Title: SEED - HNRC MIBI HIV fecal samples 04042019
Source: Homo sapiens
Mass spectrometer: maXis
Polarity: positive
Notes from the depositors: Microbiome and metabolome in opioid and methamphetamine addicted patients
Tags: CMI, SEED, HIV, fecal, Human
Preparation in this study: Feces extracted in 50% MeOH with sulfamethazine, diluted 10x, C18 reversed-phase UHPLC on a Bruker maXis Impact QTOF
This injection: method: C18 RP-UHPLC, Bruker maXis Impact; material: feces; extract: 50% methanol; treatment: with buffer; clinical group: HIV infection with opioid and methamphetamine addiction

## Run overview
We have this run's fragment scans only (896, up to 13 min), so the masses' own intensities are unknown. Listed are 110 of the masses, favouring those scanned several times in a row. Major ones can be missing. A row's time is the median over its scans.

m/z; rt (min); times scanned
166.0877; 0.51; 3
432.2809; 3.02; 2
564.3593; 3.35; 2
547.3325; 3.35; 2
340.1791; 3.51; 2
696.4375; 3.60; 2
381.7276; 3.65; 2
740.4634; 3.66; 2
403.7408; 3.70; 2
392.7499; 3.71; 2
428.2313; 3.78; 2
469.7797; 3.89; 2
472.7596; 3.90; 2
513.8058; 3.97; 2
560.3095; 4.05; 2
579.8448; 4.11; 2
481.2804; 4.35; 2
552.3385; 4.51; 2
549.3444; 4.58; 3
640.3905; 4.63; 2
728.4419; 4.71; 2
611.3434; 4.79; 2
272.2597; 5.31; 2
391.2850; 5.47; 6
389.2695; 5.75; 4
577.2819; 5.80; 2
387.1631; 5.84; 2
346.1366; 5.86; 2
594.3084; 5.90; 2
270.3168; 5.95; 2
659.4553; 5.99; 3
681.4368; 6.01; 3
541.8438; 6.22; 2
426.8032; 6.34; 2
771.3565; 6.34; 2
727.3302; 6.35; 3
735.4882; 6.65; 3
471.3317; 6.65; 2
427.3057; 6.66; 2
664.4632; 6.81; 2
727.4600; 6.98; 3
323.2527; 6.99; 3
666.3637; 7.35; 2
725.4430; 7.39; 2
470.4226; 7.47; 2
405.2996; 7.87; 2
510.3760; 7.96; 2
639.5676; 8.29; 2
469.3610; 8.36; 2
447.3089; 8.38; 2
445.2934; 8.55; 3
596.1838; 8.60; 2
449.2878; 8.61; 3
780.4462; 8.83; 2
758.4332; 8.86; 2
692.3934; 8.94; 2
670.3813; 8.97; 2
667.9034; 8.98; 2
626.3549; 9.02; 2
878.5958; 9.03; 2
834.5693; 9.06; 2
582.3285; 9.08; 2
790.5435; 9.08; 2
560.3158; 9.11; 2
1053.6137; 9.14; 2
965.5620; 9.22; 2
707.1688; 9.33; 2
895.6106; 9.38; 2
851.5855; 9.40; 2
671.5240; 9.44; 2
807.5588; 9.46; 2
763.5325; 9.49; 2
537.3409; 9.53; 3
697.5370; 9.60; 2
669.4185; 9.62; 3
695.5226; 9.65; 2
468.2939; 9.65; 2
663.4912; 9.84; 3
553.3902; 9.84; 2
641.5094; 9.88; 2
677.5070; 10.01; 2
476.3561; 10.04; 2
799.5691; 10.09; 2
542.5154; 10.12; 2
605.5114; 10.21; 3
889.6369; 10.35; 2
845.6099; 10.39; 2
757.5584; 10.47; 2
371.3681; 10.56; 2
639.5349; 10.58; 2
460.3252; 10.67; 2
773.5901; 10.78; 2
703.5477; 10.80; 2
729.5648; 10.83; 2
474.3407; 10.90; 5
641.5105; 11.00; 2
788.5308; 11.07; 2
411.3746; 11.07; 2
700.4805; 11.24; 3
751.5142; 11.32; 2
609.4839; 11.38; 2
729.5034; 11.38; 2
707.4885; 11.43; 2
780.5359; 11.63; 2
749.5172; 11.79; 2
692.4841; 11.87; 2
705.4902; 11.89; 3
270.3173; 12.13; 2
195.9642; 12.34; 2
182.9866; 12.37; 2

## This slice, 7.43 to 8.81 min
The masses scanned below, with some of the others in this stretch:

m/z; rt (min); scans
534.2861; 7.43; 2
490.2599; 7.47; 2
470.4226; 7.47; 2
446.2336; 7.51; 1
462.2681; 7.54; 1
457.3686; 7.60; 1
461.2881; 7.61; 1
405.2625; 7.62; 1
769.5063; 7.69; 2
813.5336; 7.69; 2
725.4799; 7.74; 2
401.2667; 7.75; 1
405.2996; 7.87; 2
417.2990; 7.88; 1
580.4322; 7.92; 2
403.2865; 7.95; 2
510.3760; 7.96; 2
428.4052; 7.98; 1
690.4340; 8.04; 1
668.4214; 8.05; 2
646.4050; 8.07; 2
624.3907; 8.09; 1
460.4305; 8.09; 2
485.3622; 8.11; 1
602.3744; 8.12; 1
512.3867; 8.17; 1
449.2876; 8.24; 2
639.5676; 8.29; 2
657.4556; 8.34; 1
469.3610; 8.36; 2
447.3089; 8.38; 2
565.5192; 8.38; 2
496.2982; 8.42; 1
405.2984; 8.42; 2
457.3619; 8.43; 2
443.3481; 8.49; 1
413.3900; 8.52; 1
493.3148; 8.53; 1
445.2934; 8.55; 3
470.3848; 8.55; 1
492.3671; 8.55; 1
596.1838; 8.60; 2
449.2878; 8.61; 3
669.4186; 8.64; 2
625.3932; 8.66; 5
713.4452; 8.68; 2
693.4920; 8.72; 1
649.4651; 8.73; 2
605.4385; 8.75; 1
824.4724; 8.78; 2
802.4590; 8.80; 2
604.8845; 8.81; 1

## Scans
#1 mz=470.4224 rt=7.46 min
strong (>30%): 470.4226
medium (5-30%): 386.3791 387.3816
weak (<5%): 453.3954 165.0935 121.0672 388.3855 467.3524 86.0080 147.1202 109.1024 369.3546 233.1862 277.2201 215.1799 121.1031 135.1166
Best ion formula, uncertain: C28H56NO4+. This scan alone may not settle the call. Estimated probability 0.89.
Peak formulas, by exact mass:
- m/z 470.4226 precursor
- m/z 453.3954 C28H53O4+
- m/z 369.3546 C27H45+
- m/z 215.1799 C16H23+
- m/z 165.0935 C10H13O2+
- m/z 121.1031 C9H13+
- m/z 109.1024 C8H13+

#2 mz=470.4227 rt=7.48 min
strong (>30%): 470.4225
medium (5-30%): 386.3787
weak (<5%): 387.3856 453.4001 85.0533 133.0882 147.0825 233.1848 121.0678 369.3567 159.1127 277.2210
Best ion formula, uncertain: C28H56NO4+. This scan alone may not settle the call. Estimated probability 0.88.
Peak formulas, by exact mass:
- m/z 470.4225 precursor
- m/z 453.4001 C28H53O4+
- m/z 387.3856 C24H51O3+
- m/z 369.3567 C27H45+
- m/z 147.0825 C10H11O+

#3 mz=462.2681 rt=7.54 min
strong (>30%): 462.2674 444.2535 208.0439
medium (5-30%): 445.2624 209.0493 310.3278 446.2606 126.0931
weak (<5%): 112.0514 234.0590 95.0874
Fragments with one fitting formula: 126.0931 C7H12NO+, 95.0874 C7H11+.

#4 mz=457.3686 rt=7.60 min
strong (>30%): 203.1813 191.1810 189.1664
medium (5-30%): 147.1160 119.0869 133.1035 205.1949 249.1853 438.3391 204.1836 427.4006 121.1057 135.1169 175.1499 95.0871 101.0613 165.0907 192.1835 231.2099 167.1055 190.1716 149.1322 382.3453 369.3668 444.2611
Tentatively Oleanolic acid, CC1(C)CCC2(C(=O)O)CCC3(C)C(=CCC4C5(C)CCC(O)C(C)(C)C5CCC43C)C2C1 or a related isomer (C30H48O3, [M+H]+). Estimated probability 0.66. Class: Prenol lipids.
Candidates for C30H48O3 [M+H]+, with the chance of each:
- Oleanolic acid, CC1(C)CCC2(C(=O)O)CCC3(C)C(=CCC4C5(C)CCC(O)C(C)(C)C5CCC43C)C2C1: 20%
- Ursolic acid, CC1CCC2(C(=O)O)CCC3(C)C(=CCC4C5(C)CCC(O)C(C)(C)C5CCC43C)C2C1C: 12%
- Katonic acid, CC1(C(=O)O)CCC2(C)CCC3(C)C(=CCC4C5(C)CCC(O)C(C)(C)C5CCC43C)C2C1: 7%
- Ursolic acid (Malol), CC1CC(C(=O)O)C2CCC3(C)C(=CCC4C5(C)CCC(O)C(C)(C)C5CCC43C)C2C1C: 5%
- Oleanolic Acid (Caryophyllin), CC1(C)CC(C(=O)O)C2CCC3(C)C(=CCC4C5(C)CCC(O)C(C)(C)C5CCC43C)C2C1: 5%
- none of these: 51%
Peak formulas, by exact mass:
- m/z 249.1853 C16H25O2+
- m/z 203.1813 C15H23+
- m/z 191.1810 C14H23+
- m/z 189.1664 C14H21+
- m/z 175.1499 C13H19+
- m/z 135.1169 C10H15+
- m/z 133.1035 C10H13+
- m/z 119.0869 C9H11+
- m/z 101.0613 C5H9O2+
- m/z 95.0871 C7H11+

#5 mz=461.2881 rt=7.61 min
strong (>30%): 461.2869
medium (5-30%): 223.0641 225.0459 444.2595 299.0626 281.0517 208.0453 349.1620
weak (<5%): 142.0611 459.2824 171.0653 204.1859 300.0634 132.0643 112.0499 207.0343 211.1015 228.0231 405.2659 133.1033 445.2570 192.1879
Fragments with one fitting formula: 142.0611 C5H8N3O2+, 133.1033 C10H13+.

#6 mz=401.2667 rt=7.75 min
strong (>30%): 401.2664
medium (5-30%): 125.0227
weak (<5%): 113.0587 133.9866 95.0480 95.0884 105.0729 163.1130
Ion C23H38NaO4+, likely [M+Na]+ of C23H38O4; structure open. This scan alone may not settle the call. Estimated probability 0.84.
Candidates for C23H38O4 [M+Na]+, with the chance of each:
- Persenone A, CCCCCC=CCC=CCCCCCC=CC(=O)CC(O)COC(C)=O: 6%
- CCC=CC=CC=CCCCCCCCCC1(C)CC(C)(CC(=O)O)OO1: 5%
- none of these: 89%
Peak formulas, by exact mass:
- m/z 401.2664 precursor
- m/z 163.1130 C11H15O+
- m/z 125.0227 C4H6NaO3+
- m/z 113.0587 C4H10NaO2+
- m/z 95.0480 C4H8NaO+

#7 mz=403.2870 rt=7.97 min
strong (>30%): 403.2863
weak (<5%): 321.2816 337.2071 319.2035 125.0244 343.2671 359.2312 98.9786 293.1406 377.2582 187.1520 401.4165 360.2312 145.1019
Losses from the precursor: C2H4O2 to 343.2671. Fragments with one fitting formula: 145.1019 C11H13+.

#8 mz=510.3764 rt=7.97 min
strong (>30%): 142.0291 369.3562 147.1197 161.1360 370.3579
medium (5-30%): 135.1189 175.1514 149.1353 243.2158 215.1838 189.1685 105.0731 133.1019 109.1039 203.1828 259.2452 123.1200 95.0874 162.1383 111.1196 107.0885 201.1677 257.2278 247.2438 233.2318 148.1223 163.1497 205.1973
Fragments with one fitting formula: 163.1497 C12H19+, 135.1189 C10H15+, 133.1019 C10H13+, 95.0874 C7H11+.

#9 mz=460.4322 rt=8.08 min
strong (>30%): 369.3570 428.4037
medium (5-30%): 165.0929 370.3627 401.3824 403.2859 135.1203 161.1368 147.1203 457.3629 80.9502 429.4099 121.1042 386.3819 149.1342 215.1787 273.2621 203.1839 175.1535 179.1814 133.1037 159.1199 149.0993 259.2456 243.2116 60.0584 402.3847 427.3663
Fragments with one fitting formula: 149.1342 C11H17+.

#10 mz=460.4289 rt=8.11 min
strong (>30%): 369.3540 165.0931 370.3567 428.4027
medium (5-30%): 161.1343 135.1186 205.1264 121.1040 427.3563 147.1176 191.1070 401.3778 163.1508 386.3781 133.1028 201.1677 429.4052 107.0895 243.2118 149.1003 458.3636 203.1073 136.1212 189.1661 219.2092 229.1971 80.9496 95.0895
Fragments with one fitting formula: 161.1343 C12H17+, 147.1176 C11H15+, 135.1186 C10H15+, 133.1028 C10H13+.

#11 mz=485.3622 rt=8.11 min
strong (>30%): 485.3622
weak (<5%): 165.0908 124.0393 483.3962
The ion is C29H50NaO4+. This ion alone may not settle the call.

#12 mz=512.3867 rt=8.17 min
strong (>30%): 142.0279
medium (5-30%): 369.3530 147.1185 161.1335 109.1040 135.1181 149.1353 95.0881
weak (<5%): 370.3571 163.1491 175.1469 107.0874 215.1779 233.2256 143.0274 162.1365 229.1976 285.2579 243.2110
Ion C29H55NO4P+, likely [M+H]+ of C29H54NO4P; structure open. Estimated probability 0.81.
Candidates for C29H54NO4P [M+H]+, with the chance of each:
- CC(C)CCCC(C)C1CCC2C3CCC4CC(OP(=O)(O)OCCN)CCC4(C)C3CCC12C (in silico): 16%
- none of these: 84%
Peak formulas, by exact mass:
- m/z 369.3530 C27H45+
- m/z 163.1491 C12H19+
- m/z 161.1335 C12H17+
- m/z 147.1185 C11H15+
- m/z 142.0279 C2H9NO4P+
- m/z 135.1181 C10H15+

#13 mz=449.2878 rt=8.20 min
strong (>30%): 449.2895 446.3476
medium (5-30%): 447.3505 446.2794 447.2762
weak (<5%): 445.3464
Best ion formula, uncertain: C24H42NaO6+. This ion alone may not settle the call.

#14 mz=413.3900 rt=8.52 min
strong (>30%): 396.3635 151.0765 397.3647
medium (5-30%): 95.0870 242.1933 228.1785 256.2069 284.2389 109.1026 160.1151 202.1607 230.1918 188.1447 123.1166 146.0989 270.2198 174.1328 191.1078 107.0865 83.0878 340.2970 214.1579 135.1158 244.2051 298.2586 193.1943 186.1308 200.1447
Best ion formula, uncertain: C28H49N2+. Estimated probability 0.69.
Peak formulas, by exact mass:
- m/z 396.3635 C28H46N+
- m/z 284.2389 C20H30N+
- m/z 256.2069 C18H26N+
- m/z 242.1933 C17H24N+
- m/z 230.1918 C16H24N+
- m/z 202.1607 C14H20N+
- m/z 200.1447 C14H18N+
- m/z 188.1447 C13H18N+
- m/z 109.1026 C8H13+
- m/z 107.0865 C8H11+
- m/z 95.0870 C7H11+

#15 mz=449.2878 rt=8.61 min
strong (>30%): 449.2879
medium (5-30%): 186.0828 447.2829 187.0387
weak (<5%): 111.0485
Best ion formula, uncertain: C24H42NaO6+. This ion alone may not settle the call.

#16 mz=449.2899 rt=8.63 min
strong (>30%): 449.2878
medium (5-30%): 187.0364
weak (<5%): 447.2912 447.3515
Best ion formula, uncertain: C24H42NaO6+. This ion alone may not settle the call.

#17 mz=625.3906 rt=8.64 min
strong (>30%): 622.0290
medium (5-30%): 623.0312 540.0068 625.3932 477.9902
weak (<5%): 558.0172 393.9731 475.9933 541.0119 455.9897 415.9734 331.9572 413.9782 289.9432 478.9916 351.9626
Best ion formula, uncertain: C32H58NaO10+. This ion alone may not settle the call. Much of the strong signal is not assigned to this ion.

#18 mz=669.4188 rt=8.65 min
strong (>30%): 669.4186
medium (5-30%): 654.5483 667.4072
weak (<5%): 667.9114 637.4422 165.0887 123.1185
Best ion formula, uncertain: C34H62NaO11+. This ion alone may not settle the call.

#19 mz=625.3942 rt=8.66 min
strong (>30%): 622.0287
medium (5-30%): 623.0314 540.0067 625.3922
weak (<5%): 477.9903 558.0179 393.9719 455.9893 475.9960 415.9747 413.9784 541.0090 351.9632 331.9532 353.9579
Best ion formula, uncertain: C32H58NaO10+. This ion alone may not settle the call. Much of the strong signal is not assigned to this ion.

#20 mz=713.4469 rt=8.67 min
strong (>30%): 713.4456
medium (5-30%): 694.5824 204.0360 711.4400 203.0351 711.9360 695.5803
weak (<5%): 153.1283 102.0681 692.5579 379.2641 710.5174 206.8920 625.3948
Best ion formula, uncertain: C36H66NaO12+. This ion alone may not settle the call.

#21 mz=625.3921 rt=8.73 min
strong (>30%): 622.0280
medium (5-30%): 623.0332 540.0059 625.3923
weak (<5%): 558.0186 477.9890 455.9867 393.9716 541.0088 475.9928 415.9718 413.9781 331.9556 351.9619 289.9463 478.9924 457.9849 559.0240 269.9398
The ion is C32H58NaO10+. This ion alone may not settle the call. Much of the strong signal is not assigned to this ion.

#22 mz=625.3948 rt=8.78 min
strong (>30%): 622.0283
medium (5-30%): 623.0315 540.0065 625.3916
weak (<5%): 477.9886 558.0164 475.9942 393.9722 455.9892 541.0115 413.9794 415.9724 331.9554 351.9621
The ion is C32H58NaO10+. This ion alone may not settle the call. Much of the strong signal is not assigned to this ion.

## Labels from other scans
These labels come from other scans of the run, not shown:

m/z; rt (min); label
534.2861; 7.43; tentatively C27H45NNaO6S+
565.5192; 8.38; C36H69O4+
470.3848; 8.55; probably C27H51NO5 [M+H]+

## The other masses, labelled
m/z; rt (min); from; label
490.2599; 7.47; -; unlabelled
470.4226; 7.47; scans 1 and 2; tentatively C28H56NO4+
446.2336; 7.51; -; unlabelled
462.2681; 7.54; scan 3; unlabelled
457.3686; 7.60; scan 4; tentatively Oleanolic acid or an isomer, C30H48O3 [M+H]+
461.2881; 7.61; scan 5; unlabelled
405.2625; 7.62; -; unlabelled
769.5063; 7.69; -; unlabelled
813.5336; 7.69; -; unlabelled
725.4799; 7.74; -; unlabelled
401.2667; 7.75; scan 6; probably C23H38O4 [M+Na]+
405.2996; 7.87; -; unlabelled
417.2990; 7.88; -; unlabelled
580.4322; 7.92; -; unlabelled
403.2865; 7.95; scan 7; unlabelled
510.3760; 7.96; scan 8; unlabelled
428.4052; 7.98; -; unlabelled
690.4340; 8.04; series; probably an ethoxylated polymer, one of a series with steps of C2H4O
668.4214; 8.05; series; probably an ethoxylated polymer, one of a series with steps of C2H4O
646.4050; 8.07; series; probably an ethoxylated polymer, one of a series with steps of C2H4O
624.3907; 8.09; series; probably an ethoxylated polymer, one of a series with steps of C2H4O
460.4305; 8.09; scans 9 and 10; unlabelled
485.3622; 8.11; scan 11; probably C29H50NaO4+
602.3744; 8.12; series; probably an ethoxylated polymer, one of a series with steps of C2H4O
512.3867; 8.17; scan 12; probably C29H54NO4P [M+H]+
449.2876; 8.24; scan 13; tentatively C24H42NaO6+
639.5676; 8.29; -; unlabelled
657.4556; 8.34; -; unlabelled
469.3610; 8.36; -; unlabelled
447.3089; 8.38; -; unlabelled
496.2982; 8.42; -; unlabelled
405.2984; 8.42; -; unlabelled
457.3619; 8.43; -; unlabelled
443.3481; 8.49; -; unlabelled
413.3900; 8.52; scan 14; tentatively C28H49N2+
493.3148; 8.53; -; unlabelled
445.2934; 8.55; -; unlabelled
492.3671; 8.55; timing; probably [M+Na]+ of the molecule that gives 470.3848 (C27H51NO5)
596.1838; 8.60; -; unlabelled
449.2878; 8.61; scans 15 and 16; tentatively C24H42NaO6+
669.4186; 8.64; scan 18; tentatively C34H62NaO11+
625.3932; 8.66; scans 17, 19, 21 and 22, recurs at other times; tentatively C32H58NaO10+ (the spectrum may be mixed) (perhaps background, or a peak's tail)
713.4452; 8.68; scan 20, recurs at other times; tentatively C36H66NaO12+ (perhaps background, or a peak's tail)
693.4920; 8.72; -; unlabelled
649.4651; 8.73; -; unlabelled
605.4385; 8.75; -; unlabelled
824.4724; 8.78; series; probably an ethoxylated polymer, one of a series with steps of C2H4O
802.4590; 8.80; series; probably an ethoxylated polymer, one of a series with steps of C2H4O
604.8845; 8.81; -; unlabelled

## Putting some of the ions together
- At 8.55 min, 2 masses probably come from one molecule, C27H51NO5: 470.3848 [M+H]+ and 492.3671 [M+Na]+.